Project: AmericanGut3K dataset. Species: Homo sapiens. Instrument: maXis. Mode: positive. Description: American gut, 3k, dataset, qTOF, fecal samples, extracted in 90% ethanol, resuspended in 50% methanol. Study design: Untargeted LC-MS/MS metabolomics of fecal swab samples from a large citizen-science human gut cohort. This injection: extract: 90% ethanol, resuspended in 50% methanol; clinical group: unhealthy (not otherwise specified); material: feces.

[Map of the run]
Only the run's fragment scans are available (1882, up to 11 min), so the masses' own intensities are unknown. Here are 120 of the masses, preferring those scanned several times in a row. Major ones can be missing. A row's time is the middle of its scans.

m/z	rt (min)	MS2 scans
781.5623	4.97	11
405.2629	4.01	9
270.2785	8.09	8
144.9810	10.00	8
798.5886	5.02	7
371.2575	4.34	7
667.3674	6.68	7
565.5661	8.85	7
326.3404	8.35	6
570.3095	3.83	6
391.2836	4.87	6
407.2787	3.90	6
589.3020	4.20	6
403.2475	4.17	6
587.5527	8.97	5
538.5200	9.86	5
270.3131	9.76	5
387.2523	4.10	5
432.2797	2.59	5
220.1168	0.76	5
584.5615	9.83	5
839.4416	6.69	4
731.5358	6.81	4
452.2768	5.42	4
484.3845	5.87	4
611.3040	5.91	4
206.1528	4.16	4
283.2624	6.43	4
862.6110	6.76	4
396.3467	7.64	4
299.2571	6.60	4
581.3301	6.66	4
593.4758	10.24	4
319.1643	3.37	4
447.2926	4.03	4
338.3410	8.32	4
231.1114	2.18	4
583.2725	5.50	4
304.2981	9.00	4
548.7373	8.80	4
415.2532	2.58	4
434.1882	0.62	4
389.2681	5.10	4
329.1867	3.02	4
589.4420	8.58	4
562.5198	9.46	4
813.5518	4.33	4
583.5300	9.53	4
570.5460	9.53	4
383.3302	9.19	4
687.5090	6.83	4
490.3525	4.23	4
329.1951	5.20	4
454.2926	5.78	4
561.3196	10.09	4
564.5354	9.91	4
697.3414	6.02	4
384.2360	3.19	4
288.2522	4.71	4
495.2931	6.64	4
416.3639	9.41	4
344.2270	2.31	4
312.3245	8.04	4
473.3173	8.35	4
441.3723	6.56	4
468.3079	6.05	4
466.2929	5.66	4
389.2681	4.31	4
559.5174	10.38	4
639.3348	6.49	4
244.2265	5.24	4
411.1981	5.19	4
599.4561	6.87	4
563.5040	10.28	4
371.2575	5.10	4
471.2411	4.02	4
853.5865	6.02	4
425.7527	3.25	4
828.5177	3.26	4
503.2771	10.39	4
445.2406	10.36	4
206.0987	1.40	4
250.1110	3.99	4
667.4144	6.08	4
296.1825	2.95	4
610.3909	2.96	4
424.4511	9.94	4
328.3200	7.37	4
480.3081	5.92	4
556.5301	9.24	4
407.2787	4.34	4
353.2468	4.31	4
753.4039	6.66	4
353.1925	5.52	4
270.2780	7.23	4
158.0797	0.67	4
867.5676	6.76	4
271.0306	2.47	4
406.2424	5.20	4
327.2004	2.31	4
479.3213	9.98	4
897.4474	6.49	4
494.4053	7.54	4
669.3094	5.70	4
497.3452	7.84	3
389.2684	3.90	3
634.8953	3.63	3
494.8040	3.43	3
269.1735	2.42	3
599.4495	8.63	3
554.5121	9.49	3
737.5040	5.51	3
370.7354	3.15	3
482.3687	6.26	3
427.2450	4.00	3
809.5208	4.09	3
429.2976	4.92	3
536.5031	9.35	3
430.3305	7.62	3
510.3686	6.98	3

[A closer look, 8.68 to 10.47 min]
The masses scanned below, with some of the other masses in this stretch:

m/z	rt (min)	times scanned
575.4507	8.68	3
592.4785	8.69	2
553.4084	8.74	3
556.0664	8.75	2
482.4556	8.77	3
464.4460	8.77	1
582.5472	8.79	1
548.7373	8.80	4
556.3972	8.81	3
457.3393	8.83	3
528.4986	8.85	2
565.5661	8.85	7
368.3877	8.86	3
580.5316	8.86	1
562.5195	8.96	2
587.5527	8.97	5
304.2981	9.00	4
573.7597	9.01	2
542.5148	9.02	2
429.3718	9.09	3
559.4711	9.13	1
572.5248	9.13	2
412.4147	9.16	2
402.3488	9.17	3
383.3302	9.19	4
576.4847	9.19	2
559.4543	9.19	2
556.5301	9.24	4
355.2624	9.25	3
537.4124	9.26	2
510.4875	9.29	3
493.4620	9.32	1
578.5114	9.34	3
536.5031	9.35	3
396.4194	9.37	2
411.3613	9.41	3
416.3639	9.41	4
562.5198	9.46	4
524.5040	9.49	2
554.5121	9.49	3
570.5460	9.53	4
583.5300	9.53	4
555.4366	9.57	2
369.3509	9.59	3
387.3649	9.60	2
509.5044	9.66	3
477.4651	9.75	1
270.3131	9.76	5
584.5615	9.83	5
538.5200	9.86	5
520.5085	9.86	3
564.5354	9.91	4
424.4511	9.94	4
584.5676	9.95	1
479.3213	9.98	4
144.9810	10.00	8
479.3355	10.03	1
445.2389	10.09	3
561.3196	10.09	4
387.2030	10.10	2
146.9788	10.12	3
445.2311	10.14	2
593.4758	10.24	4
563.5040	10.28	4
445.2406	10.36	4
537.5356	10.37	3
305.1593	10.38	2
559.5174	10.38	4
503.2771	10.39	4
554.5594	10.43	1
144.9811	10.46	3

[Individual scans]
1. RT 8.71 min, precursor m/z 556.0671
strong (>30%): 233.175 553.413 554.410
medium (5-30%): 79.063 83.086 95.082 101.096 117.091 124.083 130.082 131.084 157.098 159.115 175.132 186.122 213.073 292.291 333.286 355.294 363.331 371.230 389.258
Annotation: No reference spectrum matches. No formula scored well. Low-mass fragments fit 159.115 C12H15+, 117.091 C6H13O2+, 101.096 C6H13O+, 83.086 C6H11+.

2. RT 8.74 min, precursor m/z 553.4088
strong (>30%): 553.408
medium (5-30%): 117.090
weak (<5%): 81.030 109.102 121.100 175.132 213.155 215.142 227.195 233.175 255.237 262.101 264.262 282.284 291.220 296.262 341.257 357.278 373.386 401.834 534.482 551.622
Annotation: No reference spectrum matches. No formula scored well. Low-mass fragments fit 121.100 C9H13+.

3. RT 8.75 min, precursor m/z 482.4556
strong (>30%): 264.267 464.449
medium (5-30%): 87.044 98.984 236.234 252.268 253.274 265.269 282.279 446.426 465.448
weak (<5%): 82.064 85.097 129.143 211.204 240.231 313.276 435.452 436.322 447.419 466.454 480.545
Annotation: Cer 18:1;O2/12:0, C30H59NO3, [M+H]+; ceramide by its class-specific fragments.
Annotated peaks:
- 87.044 C4H7O2+
- 236.234 C16H30N+
- 252.268 C17H34N+
- 264.267 C18H34N+
- 282.279 C18H36NO+

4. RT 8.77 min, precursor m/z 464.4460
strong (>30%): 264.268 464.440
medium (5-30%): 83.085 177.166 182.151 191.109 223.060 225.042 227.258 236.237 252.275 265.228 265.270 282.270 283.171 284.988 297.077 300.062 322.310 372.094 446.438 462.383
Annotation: Comes out with scan 3, and the two masses fit one molecule, C30H59NO3, as [M+H]+ there and [M+H-H2O]+ here. That would make the ion C30H58NO2+.

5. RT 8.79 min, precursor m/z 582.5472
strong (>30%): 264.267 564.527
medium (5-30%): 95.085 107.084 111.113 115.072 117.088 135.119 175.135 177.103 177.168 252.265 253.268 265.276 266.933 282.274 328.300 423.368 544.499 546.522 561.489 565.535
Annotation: A weak lead: Cer 36:1;O3, C36H71NO4, [M+H]+. (p = 0.58).
Annotated peaks:
- 95.085 C7H11+
- 175.135 C12H17N+•
- 264.267 C18H34N+
- 546.522 C36H68NO2+ loss of 2 H2O

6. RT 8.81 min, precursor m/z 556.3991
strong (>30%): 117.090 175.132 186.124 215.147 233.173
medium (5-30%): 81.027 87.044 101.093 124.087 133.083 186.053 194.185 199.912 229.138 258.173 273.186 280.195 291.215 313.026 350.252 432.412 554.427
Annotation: Best ion formula, uncertain: C34H54NO5+. A better scan would help confirm this. (p = 0.78).
Annotated peaks:
- 87.044 C4H7O2+
- 117.090 C6H13O2+
- 175.132 C9H19O3+
- 186.053 C11H8NO2+
- 233.173 C12H25O4+
- 291.215 C15H31O5+

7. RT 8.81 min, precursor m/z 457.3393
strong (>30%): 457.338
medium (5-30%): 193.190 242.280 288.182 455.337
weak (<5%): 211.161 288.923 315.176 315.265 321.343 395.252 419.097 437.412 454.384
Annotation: Best ion formula, uncertain: C28H45N2O3+. A better scan would help confirm this.

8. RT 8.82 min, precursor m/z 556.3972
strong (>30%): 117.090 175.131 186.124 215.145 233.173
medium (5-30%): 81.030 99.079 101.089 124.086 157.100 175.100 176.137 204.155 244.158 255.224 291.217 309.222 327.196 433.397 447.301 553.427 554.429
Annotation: Best ion formula, uncertain: C34H54NO5+. A better scan would help confirm this. (p = 0.77).
Annotated peaks:
- 99.079 C6H11O+
- 117.090 C6H13O2+
- 157.100 C12H13+
- 175.131 C9H19O3+
- 233.173 C12H25O4+
- 291.217 C18H29NO2+•

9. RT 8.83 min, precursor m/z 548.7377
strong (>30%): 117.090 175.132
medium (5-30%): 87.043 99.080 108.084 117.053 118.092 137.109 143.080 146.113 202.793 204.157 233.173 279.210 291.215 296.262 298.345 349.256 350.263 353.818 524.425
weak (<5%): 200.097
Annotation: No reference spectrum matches. No formula scored well. Low-mass fragments fit 143.080 C6H11N2O2+, 99.080 C6H11O+, 87.043 C4H7O2+.

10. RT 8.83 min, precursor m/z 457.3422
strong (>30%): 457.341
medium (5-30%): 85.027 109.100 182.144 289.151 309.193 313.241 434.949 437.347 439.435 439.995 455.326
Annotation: Best ion formula, uncertain: C28H45N2O3+. A better scan would help confirm this.

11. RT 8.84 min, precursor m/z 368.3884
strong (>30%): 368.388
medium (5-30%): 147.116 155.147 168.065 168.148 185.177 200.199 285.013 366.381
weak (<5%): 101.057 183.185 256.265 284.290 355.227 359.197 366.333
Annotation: Best ion formula, uncertain: C24H50NO+. A better scan would help confirm this.

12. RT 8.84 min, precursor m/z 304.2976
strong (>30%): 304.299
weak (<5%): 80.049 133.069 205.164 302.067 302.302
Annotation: Ion formula C21H38N+; adduct and structure open. A better scan would help confirm this.

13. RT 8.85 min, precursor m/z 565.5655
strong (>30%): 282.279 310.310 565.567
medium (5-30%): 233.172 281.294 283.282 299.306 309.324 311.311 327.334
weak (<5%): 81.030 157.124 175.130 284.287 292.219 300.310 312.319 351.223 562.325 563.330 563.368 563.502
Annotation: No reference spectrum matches. Formula candidates: C36H73N2O2+, score 0.22.

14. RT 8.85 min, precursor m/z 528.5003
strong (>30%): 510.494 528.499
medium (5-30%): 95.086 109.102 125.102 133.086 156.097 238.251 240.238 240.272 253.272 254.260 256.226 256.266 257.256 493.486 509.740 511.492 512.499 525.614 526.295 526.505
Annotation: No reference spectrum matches. No formula scored well. Low-mass fragments fit 133.086 C6H13O3+. Commonly read as 133.086 (polyethylene glycol unit), though other structures fit.

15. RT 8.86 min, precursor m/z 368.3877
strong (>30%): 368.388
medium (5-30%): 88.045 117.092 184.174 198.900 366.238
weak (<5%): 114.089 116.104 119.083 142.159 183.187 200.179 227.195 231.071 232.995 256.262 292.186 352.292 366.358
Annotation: Ion formula C24H50NO+; adduct and structure open. A better scan would help confirm this.

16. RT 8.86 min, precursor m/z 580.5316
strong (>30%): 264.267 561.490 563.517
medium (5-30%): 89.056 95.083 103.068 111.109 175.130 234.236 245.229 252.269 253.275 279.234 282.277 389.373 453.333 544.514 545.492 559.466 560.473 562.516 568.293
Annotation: A weak lead: Cer 36:2;O3, C36H69NO4, [M+H]+.

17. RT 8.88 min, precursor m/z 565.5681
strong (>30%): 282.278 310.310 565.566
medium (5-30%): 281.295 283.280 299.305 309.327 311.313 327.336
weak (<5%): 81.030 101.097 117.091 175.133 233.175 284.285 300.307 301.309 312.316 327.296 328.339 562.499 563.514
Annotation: [M+H]+ of C36H72N2O2; probably N-[2-(hexadecanoylamino)ethyl]octadecanamide, CCCCCCCCCCCCCCCCCC(=O)NCCNC(=O)CCCCCCCCCCCCCCC or a near isomer. (p = 0.74). Likely class: Fatty Acyls. A better scan would help confirm this.
Annotated peaks:
- 282.278 C18H36NO+
- 299.305 C18H39N2O+
- 310.310 C20H40NO+
- 327.336 C20H43N2O+
- 565.566 precursor

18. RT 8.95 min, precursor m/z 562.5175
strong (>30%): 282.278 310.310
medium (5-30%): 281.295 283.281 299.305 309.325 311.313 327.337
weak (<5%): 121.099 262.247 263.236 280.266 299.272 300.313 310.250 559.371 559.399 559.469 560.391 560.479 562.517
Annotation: Likely formula C36H67NO3 ([M+H]+, ion C36H68NO3+). A better scan would help confirm this. (p = 0.76).
Structure candidates for C36H67NO3 [M+H]+, most likely first:
- 17% 2-(hexadecanoylamino)ethyl (9Z,12Z)-octadeca-9,12-dienoate, CCCCCC=CCC=CCCCCCCCC(=O)OCCNC(=O)CCCCCCCCCCCCCCC
- 83% something else
Annotated peaks:
- 282.278 C18H36NO+
- 310.310 C20H40NO+
- 562.517 precursor

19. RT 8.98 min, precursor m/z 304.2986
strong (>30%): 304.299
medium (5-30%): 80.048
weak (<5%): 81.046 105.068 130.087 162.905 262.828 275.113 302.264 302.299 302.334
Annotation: Best ion formula, uncertain: C21H38N+.

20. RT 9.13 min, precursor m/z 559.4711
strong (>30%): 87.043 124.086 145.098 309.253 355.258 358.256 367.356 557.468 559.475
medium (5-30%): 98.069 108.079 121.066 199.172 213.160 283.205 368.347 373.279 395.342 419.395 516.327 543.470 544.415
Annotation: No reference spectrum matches. No formula scored well. Low-mass fragments fit 124.086 C6H10N3+, 87.043 C4H7O2+.

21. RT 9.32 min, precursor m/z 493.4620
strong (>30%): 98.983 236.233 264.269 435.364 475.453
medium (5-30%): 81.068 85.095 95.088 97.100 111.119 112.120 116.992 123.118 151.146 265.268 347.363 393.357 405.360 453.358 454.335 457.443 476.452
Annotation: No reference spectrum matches. No formula scored well. Low-mass fragments fit 151.146 C11H19+, 97.100 C7H13+.

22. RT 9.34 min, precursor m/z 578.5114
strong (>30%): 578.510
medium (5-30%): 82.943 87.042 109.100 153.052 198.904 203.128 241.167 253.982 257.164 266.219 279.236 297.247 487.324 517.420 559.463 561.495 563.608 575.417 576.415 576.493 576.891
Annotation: Best ion formula, uncertain: C36H68NO4+. A better scan would help confirm this.

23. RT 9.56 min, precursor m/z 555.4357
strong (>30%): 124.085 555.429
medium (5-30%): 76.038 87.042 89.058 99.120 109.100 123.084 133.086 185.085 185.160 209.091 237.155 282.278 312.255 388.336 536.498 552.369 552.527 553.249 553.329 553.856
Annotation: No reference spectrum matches. No formula scored well. Low-mass fragments fit 133.086 C6H13O3+, 109.100 C8H13+, 76.038 C2H6NO2+. Commonly read as 133.086 (polyethylene glycol unit), though other structures fit.

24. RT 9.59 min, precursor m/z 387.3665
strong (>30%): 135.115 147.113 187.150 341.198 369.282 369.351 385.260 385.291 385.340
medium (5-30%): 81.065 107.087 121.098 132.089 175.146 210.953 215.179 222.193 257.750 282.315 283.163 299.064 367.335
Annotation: Best ion formula, uncertain: C24H51OS+. A better scan would help confirm this.

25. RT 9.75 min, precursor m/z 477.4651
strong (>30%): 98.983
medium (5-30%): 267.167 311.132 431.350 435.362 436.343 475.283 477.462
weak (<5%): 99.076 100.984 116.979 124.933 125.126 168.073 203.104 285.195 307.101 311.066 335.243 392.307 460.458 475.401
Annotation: Best ion formula, uncertain: C32H61O2+. This ion alone may not settle the call. Much of the strong signal is not assigned to this ion.

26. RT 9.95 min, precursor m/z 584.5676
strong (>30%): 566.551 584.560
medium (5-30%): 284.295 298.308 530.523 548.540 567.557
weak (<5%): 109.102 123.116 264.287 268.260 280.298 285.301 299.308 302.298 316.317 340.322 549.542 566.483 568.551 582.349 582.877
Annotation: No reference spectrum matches. No formula scored well. Low-mass fragments fit 123.116 C9H15+.

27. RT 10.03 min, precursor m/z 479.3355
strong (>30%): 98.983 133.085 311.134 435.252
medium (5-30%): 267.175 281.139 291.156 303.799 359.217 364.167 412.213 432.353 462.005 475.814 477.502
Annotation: Best ion formula, uncertain: C26H48NaO6+. A better scan would help confirm this.

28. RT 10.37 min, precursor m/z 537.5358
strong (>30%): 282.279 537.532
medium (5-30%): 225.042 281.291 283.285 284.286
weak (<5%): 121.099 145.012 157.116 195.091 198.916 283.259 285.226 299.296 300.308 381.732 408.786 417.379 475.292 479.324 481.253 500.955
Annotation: [M+H]+ of C34H68N2O2; a weak lead is N-[2-(hexadecanoylamino)ethyl]hexadecanamide, CCCCCCCCCCCCCCCC(=O)NCCNC(=O)CCCCCCCCCCCCCCC or something close to it. (p = 0.53). Likely class: Fatty Acyls. A better scan would help confirm this.
Annotated peaks:
- 282.279 C18H36NO+
- 537.532 precursor

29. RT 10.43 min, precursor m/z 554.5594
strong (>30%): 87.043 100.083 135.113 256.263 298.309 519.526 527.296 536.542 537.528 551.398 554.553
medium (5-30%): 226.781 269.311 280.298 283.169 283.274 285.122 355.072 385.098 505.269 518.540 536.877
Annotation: Appears at about the same time as scan 28, and together they fit one molecule, C34H68N2O2, as [M+H]+ there and [M+NH4]+ here. Without that clue: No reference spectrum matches. No formula scored well. Losses from the precursor: NH3 to 537.528. Low-mass fragments fit 87.043 C4H7O2+.

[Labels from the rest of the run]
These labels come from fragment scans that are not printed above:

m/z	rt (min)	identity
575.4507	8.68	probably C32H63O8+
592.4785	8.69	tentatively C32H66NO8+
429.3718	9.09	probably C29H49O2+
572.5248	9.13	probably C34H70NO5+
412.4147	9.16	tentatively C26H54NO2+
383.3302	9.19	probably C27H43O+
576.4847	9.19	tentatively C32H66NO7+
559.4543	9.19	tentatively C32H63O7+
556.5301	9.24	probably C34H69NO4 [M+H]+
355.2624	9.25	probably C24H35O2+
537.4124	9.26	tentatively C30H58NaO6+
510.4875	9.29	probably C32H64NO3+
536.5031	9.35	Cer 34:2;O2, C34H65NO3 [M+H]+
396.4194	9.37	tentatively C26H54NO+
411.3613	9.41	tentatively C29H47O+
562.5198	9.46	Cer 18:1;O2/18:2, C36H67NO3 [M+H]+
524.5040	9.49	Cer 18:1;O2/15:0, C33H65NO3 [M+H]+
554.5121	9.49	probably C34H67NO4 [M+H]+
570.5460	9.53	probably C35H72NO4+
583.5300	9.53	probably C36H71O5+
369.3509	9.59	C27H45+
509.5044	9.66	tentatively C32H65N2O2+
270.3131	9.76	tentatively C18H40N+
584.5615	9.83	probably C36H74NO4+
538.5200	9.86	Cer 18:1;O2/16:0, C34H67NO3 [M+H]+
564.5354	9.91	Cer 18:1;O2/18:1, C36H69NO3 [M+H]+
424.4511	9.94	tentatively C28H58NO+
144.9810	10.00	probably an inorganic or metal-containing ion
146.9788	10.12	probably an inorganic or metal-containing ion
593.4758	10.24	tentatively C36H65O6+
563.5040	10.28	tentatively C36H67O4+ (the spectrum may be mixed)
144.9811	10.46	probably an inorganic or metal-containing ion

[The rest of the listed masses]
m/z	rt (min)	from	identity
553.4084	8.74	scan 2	no label
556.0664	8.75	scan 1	no label
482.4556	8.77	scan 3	Cer 18:1;O2/12:0, C30H59NO3 [M+H]+
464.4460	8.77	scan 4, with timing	probably [M+H-H2O]+ of the molecule that gives 482.4556 (Cer 18:1;O2/12:0)
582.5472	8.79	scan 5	tentatively Cer 36:1;O3, C36H71NO4 [M+H]+
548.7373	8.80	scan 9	no label
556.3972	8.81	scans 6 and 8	tentatively C34H54NO5+
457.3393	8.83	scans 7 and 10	tentatively C28H45N2O3+
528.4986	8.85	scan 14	no label
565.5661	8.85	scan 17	likely N-[2-(hexadecanoylamino)ethyl]octadecanamide or an isomer, C36H72N2O2 [M+H]+, usually a lab contaminant
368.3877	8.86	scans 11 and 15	tentatively C24H50NO+
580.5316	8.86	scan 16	tentatively Cer 36:2;O3, C36H69NO4 [M+H]+
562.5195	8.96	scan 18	probably C36H67NO3 [M+H]+
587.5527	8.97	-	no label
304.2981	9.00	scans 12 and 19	probably C21H38N+
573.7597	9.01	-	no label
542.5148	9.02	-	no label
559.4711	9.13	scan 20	no label
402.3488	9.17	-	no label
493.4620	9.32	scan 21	no label
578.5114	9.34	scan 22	tentatively C36H68NO4+
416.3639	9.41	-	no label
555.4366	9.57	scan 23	no label
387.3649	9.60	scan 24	tentatively C24H51OS+
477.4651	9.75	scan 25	tentatively C32H61O2+ (the spectrum may be mixed)
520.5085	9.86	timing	probably [M+H-H2O]+ of the molecule that gives 538.5200 (Cer 18:1;O2/16:0)
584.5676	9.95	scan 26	no label
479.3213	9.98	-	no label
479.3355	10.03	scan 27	tentatively C26H48NaO6+
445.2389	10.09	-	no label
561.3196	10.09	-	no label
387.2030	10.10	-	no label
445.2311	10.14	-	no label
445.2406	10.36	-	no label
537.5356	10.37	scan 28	tentatively N-[2-(hexadecanoylamino)ethyl]hexadecanamide or an isomer, C34H68N2O2 [M+H]+, usually a lab contaminant
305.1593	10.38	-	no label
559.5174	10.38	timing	probably [M+Na]+ of the molecule that gives 537.5356 (tentatively N-[2-(hexadecanoylamino)ethyl]hexadecanamide or an isomer), usually a lab contaminant
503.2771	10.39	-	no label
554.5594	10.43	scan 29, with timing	probably [M+NH4]+ of the molecule that gives 537.5356 (tentatively N-[2-(hexadecanoylamino)ethyl]hexadecanamide or an isomer), usually a lab contaminant

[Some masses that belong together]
- At 8.77 min, 2 masses probably come from one molecule, Cer 18:1;O2/12:0 (C30H59NO3): 482.4556 [M+H]+ and 464.4460 [M+H-H2O]+.
- At 9.86 min, 2 masses probably come from one molecule, Cer 18:1;O2/16:0 (C34H67NO3): 538.5200 [M+H]+ and 520.5085 [M+H-H2O]+.
- At 10.37 min, 3 masses probably come from one molecule, tentatively N-[2-(hexadecanoylamino)ethyl]hexadecanamide or an isomer (C34H68N2O2), usually a lab contaminant: 537.5356 [M+H]+, 559.5174 [M+Na]+ and 554.5594 [M+NH4]+.